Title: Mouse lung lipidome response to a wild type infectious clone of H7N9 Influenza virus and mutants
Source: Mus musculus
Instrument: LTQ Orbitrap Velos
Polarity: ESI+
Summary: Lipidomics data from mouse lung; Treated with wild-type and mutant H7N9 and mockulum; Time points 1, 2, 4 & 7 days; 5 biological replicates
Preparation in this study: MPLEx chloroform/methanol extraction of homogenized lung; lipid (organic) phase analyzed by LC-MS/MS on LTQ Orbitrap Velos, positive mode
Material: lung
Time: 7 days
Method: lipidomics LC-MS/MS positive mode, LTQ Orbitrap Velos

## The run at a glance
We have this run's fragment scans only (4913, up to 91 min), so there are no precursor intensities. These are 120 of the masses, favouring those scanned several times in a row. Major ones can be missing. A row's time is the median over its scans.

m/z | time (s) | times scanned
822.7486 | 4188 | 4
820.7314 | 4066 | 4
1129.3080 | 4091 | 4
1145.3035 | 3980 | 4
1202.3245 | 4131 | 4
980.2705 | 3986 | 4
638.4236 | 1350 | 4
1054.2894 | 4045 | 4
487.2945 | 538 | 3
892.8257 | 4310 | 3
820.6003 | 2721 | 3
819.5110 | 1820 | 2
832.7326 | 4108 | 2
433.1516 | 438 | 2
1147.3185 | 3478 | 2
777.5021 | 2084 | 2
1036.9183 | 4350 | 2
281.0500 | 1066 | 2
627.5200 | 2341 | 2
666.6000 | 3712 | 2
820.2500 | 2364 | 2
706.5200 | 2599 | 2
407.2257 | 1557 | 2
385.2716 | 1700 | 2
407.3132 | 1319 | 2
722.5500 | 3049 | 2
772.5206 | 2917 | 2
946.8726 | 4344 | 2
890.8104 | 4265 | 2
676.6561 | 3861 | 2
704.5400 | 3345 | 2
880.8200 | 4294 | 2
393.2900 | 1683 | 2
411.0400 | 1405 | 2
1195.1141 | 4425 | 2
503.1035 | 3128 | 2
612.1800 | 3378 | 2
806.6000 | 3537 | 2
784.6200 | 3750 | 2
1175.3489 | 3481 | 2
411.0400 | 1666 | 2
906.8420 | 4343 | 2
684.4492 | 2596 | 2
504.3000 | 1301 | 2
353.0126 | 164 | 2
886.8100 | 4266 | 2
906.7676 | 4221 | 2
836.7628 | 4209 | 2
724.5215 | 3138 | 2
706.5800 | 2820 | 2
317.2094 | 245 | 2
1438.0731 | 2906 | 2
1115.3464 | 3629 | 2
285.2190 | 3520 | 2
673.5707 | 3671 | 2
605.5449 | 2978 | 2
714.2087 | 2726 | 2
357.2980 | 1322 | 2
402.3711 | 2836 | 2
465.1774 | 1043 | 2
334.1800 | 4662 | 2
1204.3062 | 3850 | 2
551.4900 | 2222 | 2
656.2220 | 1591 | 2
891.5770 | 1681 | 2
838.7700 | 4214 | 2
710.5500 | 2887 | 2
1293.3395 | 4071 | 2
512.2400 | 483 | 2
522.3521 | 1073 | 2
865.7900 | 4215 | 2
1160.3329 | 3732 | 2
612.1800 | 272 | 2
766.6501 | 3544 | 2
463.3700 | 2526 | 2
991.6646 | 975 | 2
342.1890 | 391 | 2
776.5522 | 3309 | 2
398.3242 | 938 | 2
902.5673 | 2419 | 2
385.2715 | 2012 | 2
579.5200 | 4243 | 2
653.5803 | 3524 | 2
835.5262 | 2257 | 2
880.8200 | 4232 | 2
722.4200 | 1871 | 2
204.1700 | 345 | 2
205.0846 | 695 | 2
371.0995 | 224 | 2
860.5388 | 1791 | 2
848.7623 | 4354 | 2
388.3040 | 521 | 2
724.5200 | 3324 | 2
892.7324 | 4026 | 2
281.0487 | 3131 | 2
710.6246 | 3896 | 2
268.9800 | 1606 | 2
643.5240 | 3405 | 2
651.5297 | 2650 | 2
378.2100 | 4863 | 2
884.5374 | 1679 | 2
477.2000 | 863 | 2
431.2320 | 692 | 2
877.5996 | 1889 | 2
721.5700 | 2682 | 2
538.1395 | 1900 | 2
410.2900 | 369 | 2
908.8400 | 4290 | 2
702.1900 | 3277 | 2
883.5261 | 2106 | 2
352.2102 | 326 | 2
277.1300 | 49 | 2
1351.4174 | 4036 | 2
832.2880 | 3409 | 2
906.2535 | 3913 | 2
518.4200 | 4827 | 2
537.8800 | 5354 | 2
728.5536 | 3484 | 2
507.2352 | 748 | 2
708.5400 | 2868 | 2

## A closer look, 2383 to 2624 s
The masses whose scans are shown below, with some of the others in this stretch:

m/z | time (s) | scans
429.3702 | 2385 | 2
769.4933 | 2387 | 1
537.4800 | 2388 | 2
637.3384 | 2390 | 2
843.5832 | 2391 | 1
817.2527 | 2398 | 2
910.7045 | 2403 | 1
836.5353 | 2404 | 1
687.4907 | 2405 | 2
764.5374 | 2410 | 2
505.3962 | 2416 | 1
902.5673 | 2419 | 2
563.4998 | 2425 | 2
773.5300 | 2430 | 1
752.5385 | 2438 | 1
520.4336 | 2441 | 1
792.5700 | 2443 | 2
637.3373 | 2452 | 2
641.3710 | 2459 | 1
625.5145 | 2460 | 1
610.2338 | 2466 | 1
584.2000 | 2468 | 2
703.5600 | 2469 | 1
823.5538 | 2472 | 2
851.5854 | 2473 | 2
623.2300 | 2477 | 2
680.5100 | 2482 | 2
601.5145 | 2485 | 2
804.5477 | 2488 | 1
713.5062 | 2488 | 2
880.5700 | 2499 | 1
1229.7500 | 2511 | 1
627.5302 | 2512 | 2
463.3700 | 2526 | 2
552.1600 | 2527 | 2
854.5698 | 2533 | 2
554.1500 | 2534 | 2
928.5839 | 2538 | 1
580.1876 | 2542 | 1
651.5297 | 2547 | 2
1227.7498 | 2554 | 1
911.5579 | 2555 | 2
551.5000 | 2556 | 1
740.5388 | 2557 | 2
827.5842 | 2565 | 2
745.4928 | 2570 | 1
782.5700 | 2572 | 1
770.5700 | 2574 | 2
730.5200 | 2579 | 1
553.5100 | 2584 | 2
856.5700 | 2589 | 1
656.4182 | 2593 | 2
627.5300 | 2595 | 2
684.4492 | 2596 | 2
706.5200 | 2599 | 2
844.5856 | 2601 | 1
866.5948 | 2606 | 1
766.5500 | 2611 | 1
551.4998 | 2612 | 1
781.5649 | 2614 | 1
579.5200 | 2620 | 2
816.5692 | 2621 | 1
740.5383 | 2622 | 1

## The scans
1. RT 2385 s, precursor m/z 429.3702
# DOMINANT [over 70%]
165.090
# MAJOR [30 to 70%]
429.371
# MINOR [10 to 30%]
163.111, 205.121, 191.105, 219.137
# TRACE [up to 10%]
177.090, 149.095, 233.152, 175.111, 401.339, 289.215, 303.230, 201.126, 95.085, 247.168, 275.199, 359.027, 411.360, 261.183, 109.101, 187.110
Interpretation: Composition C29H49O2+; not identified further. Class: Prenol lipids.
Annotated peaks: m/z 429.371 precursor; m/z 401.339 C27H45O2+ (loss of C2H4); m/z 289.215 C19H29O2+; m/z 233.152 C15H21O2+; m/z 219.137 C14H19O2+; m/z 205.121 C13H17O2+; m/z 191.105 C12H15O2+; m/z 177.090 C11H13O2+; m/z 175.111 C12H15O+; m/z 165.090 C10H13O2+; m/z 163.111 C11H15O+; m/z 149.095 C10H13O+

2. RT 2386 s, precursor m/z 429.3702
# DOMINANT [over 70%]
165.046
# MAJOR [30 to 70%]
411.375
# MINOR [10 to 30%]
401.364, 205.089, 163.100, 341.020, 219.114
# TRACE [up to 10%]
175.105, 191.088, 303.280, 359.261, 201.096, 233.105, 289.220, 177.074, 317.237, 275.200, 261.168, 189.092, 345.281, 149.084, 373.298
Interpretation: Composition C29H49O2+; not identified further. A better scan would help confirm this. Some main peaks are unassigned, so the spectrum may be mixed.

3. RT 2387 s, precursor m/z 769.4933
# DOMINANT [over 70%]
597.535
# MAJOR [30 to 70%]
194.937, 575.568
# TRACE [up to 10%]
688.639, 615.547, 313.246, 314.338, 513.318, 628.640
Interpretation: Tentative composition C40H75NaO10P+. This ion alone may not settle the call.
Annotated peaks: m/z 597.535 C37H74O3P+

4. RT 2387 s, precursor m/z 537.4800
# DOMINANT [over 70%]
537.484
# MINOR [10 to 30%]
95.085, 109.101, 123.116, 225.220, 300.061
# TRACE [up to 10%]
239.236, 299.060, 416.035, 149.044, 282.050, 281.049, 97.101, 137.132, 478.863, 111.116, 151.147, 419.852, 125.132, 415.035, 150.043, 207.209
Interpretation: Small ions: 151.147 C11H19+, 137.132 C10H17+, 125.132 C9H17+, 123.116 C9H15+, 111.116 C8H15+, 109.101 C8H13+, 97.101 C7H13+, 95.085 C7H11+. No formula scored well. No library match.

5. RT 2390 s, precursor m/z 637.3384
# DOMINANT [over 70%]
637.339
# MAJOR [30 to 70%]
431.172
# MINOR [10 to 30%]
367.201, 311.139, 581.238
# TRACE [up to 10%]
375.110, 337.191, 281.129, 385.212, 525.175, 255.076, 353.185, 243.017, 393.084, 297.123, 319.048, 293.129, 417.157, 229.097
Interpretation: Formula candidates: C34H55O7P2+, score 0.29. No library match.

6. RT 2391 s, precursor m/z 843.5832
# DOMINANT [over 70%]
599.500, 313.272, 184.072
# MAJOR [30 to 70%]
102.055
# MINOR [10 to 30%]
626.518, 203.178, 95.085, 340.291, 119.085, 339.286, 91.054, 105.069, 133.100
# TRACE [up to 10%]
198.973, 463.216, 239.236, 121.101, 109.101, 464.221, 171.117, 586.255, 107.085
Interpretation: Small ions: 133.100 C10H13+, 121.101 C9H13+, 119.085 C9H11+, 109.101 C8H13+, 107.085 C8H11+, 105.069 C8H9+, 102.055 C4H8NO2+, 95.085 C7H11+, 91.054 C7H7+. No formula scored well. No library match.

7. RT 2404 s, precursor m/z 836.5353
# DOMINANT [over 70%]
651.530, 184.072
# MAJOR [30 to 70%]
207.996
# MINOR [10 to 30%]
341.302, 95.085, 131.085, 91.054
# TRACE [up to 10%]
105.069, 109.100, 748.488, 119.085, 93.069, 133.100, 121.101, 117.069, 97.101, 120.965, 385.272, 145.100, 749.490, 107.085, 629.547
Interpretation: Level 3: PS 40:6 | C46H78NO10P | [M+H]+. Sum composition; the individual chains are not resolved.
Annotated peaks: m/z 748.488 C42H71NO8P+ (loss of C4H8O2); m/z 629.547 C41H73O4+; m/z 385.272 C25H37O3+; m/z 341.302 C21H41O3+; m/z 145.100 C11H13+; m/z 133.100 C10H13+; m/z 131.085 C10H11+; m/z 121.101 C9H13+; m/z 119.085 C9H11+; m/z 117.069 C9H9+; m/z 109.100 C8H13+; m/z 107.085 C8H11+; m/z 105.069 C8H9+; m/z 97.101 C7H13+; m/z 95.085 C7H11+; m/z 93.069 C7H9+; m/z 91.054 C7H7+

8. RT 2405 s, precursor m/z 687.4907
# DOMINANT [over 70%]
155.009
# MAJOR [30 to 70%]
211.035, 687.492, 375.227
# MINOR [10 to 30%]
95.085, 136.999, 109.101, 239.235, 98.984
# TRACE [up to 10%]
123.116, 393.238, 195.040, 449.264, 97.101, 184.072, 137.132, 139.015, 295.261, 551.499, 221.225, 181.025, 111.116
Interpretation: Formula candidates: C38H72O8P+, score 0.81. Top candidate: [M+H]+ of C38H71O8P. Under C38H72O8P+: fragment formulas: 449.264 C22H42O7P+, 393.238 C19H38O6P+, 375.227 C19H36O5P+, 239.235 C16H31O+, 211.035 C6H12O6P+, 195.040 C6H12O5P+, 155.009 C3H8O5P+, 136.999 C3H6O4P+, 123.116 C9H15+, 109.101 C8H13+, 98.984 H4O4P+, 97.101 C7H13+, 95.085 C7H11+. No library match.

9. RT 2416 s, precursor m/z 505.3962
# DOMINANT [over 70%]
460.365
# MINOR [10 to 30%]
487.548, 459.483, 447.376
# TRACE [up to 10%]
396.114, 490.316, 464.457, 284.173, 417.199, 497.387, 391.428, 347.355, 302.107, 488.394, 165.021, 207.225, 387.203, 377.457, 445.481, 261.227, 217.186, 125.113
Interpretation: Tentative composition C30H53N2O4+. A better scan would help confirm this.
Structure candidates for C30H52N2O4 [M+H]+, most likely first: 11% N-epsilon-Lithocholyllysine, CC(CCC(=O)NCCCCC(N)C(=O)O)C1CCC2C3CCC4CC(O)CCC4(C)C3CCC12C; 89% something else
Annotated peaks: m/z 460.365 C28H48N2O3+•

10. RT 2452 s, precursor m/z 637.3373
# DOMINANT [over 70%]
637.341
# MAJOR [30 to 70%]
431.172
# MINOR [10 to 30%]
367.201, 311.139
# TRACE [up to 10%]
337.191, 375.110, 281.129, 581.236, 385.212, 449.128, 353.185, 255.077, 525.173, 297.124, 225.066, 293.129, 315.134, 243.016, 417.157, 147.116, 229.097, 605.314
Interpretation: Formula candidates: C34H55O7P2+, score 0.34. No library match.

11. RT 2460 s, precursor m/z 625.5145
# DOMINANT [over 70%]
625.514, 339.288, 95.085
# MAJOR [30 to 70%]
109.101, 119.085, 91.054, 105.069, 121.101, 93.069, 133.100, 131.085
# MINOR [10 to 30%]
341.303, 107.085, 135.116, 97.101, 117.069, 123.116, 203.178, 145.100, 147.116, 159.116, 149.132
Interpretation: C41H69O4+; most likely C41H70O5 as [M+H-H2O]+. No structure assigned. Class: Glycerolipids.
Annotated peaks: m/z 625.514 precursor; m/z 341.303 C21H41O3+; m/z 339.288 C21H39O3+; m/z 203.178 C15H23+; m/z 159.116 C12H15+; m/z 149.132 C11H17+; m/z 147.116 C11H15+; m/z 145.100 C11H13+; m/z 135.116 C10H15+; m/z 133.100 C10H13+; m/z 131.085 C10H11+; m/z 123.116 C9H15+; m/z 121.101 C9H13+; m/z 119.085 C9H11+; m/z 117.069 C9H9+; m/z 109.101 C8H13+; m/z 107.085 C8H11+; m/z 105.069 C8H9+; m/z 97.101 C7H13+; m/z 95.085 C7H11+; m/z 93.069 C7H9+; m/z 91.054 C7H7+

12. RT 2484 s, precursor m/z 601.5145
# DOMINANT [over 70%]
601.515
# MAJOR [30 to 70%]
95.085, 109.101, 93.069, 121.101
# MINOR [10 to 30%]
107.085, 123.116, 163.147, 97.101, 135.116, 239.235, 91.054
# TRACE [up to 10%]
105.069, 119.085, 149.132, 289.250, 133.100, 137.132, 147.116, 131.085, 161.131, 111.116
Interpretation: C39H69O4+; most likely C39H70O5 as [M+H-H2O]+. No structure assigned. Class: Glycerolipids.
Annotated peaks: m/z 601.515 precursor; m/z 289.250 C20H33O+; m/z 239.235 C16H31O+; m/z 163.147 C12H19+; m/z 161.131 C12H17+; m/z 149.132 C11H17+; m/z 147.116 C11H15+; m/z 137.132 C10H17+; m/z 135.116 C10H15+; m/z 133.100 C10H13+; m/z 131.085 C10H11+; m/z 123.116 C9H15+; m/z 121.101 C9H13+; m/z 119.085 C9H11+; m/z 111.116 C8H15+; m/z 109.101 C8H13+; m/z 107.085 C8H11+; m/z 105.069 C8H9+; m/z 97.101 C7H13+; m/z 95.085 C7H11+; m/z 93.069 C7H9+; m/z 91.054 C7H7+

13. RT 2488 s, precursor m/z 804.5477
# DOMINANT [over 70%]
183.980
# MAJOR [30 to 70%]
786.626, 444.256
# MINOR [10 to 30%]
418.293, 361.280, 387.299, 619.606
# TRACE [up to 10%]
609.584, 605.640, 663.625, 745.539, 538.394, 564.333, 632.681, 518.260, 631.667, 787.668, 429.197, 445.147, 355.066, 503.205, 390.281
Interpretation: Tentative composition C46H79NO8P+.

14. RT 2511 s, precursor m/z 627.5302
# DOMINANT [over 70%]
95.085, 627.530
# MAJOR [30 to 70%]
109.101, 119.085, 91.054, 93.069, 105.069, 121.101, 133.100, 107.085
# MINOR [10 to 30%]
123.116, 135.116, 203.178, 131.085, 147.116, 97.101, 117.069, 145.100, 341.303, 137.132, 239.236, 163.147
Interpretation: C41H71O4+; most likely C41H72O5 as [M+H-H2O]+. No structure assigned. Class: Glycerolipids.
Annotated peaks: m/z 627.530 precursor; m/z 341.303 C21H41O3+; m/z 239.236 C16H31O+; m/z 203.178 C15H23+; m/z 163.147 C12H19+; m/z 147.116 C11H15+; m/z 145.100 C11H13+; m/z 137.132 C10H17+; m/z 135.116 C10H15+; m/z 133.100 C10H13+; m/z 131.085 C10H11+; m/z 123.116 C9H15+; m/z 121.101 C9H13+; m/z 119.085 C9H11+; m/z 117.069 C9H9+; m/z 109.101 C8H13+; m/z 107.085 C8H11+; m/z 105.069 C8H9+; m/z 97.101 C7H13+; m/z 95.085 C7H11+; m/z 93.069 C7H9+; m/z 91.054 C7H7+

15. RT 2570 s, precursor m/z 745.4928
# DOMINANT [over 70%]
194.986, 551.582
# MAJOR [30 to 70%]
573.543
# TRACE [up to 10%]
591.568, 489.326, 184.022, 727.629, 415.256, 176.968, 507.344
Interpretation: Tentative composition C38H75NaO10P+. A better scan would help confirm this.

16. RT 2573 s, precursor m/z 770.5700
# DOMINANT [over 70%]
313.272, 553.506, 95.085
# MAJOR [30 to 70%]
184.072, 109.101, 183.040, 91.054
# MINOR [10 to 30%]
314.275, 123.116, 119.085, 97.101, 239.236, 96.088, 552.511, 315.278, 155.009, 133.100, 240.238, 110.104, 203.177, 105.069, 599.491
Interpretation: Small ions: 133.100 C10H13+, 123.116 C9H15+, 119.085 C9H11+, 109.101 C8H13+, 105.069 C8H9+, 97.101 C7H13+, 95.085 C7H11+, 91.054 C7H7+. No formula scored well. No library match.

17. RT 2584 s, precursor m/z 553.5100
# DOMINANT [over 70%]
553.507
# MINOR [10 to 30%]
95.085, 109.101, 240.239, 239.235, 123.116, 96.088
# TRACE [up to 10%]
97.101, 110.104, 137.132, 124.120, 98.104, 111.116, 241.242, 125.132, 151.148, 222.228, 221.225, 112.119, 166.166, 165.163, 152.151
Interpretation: Small ions: 151.148 C11H19+, 137.132 C10H17+, 125.132 C9H17+, 123.116 C9H15+, 111.116 C8H15+, 109.101 C8H13+, 97.101 C7H13+, 95.085 C7H11+. No formula scored well. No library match.

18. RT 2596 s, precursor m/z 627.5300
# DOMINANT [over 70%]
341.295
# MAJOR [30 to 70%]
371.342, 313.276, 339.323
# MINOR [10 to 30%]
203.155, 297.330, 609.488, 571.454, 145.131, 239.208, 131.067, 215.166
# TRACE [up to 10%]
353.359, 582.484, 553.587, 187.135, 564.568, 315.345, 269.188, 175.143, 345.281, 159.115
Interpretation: Composition C41H71O4+; not identified further. A better scan would help confirm this. Some main peaks are unassigned, so the spectrum may be mixed.

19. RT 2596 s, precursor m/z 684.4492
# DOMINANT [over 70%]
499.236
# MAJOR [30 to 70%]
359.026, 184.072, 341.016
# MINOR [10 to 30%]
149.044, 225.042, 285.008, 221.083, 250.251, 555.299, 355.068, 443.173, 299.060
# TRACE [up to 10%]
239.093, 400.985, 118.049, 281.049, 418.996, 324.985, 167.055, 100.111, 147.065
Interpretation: Reads as siloxane background ion.

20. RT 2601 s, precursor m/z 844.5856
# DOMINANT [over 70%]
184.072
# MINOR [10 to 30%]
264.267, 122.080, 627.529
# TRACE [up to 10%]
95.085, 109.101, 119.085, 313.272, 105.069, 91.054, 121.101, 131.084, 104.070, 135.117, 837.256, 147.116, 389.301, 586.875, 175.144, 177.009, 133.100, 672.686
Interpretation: Small ions: 122.080 C4H12NO3+, 121.101 C9H13+, 119.085 C9H11+, 109.101 C8H13+, 105.069 C8H9+, 95.085 C7H11+, 91.054 C7H7+. No formula scored well. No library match.

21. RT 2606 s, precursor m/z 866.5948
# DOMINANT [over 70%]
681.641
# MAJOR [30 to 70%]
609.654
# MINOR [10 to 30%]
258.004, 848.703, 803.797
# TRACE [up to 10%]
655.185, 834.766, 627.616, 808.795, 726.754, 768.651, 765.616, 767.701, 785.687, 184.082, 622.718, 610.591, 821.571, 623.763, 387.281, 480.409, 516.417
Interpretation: Tentative composition C47H85N3O9P+. This ion alone may not settle the call.
Annotated peaks: m/z 681.641 C46H83NO2+•; m/z 627.616 C42H79N2O+; m/z 610.591 C42H76NO+

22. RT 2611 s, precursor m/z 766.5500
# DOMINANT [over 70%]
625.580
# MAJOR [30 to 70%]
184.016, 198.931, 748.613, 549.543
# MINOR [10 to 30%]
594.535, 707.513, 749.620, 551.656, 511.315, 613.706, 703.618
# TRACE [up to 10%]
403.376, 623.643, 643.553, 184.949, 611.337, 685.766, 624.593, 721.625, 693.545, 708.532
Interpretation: Tentative composition C40H81NO10P+. A better scan would help confirm this.

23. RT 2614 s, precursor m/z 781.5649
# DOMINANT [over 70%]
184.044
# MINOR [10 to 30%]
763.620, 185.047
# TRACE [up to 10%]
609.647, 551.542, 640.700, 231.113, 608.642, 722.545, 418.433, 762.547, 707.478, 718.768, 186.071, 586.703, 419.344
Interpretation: Tentative composition C40H82N2O10P+. This ion alone may not settle the call.
Annotated peaks: m/z 231.113 C11H20O3P+; m/z 184.044 C4H10NO7+

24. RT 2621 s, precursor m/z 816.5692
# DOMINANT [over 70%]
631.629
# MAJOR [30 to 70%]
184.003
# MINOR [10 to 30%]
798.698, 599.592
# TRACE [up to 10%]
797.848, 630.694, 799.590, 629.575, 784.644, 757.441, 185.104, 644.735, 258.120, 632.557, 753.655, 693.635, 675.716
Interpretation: Tentative composition C42H84NNaO10P+. This ion alone may not settle the call.

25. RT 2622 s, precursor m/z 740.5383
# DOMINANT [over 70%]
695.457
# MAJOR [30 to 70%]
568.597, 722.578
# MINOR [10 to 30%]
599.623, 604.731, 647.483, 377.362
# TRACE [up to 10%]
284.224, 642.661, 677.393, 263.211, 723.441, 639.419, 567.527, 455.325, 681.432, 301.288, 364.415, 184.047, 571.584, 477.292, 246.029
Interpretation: Tentative composition C38H79NO10P+. Some main peaks are unassigned, so the spectrum may be mixed.

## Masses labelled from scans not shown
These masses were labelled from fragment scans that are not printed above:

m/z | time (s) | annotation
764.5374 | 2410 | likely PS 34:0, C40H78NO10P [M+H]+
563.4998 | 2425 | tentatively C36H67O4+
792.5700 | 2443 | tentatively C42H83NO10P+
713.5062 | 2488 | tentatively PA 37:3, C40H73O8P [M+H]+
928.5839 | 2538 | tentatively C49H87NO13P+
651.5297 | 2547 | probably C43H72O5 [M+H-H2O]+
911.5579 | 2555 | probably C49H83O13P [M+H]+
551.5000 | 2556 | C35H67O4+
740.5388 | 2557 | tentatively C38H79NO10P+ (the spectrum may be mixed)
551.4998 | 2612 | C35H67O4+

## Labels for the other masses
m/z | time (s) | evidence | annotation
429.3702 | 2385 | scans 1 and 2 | C29H49O2+
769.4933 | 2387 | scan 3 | tentatively C40H75NaO10P+
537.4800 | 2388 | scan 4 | no label
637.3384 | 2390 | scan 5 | no label
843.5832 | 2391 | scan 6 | no label
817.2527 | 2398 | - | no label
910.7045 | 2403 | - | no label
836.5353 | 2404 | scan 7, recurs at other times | PS 40:6, C46H78NO10P [M+H]+ (perhaps background, or a peak's tail)
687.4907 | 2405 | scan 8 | no label
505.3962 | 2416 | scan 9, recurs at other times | tentatively C30H53N2O4+ (perhaps background, or a peak's tail)
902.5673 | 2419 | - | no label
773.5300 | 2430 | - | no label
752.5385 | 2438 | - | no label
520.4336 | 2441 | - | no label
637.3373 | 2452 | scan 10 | no label
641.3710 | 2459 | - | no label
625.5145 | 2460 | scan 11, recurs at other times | probably C41H70O5 [M+H-H2O]+ (perhaps background, or a peak's tail)
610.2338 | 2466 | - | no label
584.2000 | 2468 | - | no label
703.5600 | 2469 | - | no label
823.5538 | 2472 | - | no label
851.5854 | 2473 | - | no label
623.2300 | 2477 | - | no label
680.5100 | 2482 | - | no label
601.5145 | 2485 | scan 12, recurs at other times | probably C39H70O5 [M+H-H2O]+ (perhaps background, or a peak's tail)
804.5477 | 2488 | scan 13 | tentatively C46H79NO8P+
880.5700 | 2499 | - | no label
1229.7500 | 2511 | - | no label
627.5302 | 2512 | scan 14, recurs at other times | probably C41H72O5 [M+H-H2O]+ (perhaps background, or a peak's tail)
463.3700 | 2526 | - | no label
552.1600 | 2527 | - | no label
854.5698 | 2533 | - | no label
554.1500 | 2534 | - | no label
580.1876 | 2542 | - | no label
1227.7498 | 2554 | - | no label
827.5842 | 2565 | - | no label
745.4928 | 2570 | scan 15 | tentatively C38H75NaO10P+
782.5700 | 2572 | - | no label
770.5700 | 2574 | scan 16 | no label
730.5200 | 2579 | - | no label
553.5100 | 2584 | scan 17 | no label
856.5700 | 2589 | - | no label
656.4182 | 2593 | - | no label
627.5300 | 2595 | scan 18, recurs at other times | probably C41H71O4+ (the spectrum may be mixed) (perhaps background, or a peak's tail)
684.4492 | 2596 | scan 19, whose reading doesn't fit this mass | no label
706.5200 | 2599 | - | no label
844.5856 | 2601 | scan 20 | no label
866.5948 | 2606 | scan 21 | tentatively C47H85N3O9P+
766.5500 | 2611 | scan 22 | tentatively C40H81NO10P+
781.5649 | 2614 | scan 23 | tentatively C40H82N2O10P+
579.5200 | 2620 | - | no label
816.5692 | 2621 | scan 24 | tentatively C42H84NNaO10P+
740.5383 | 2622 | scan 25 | tentatively C38H79NO10P+ (the spectrum may be mixed)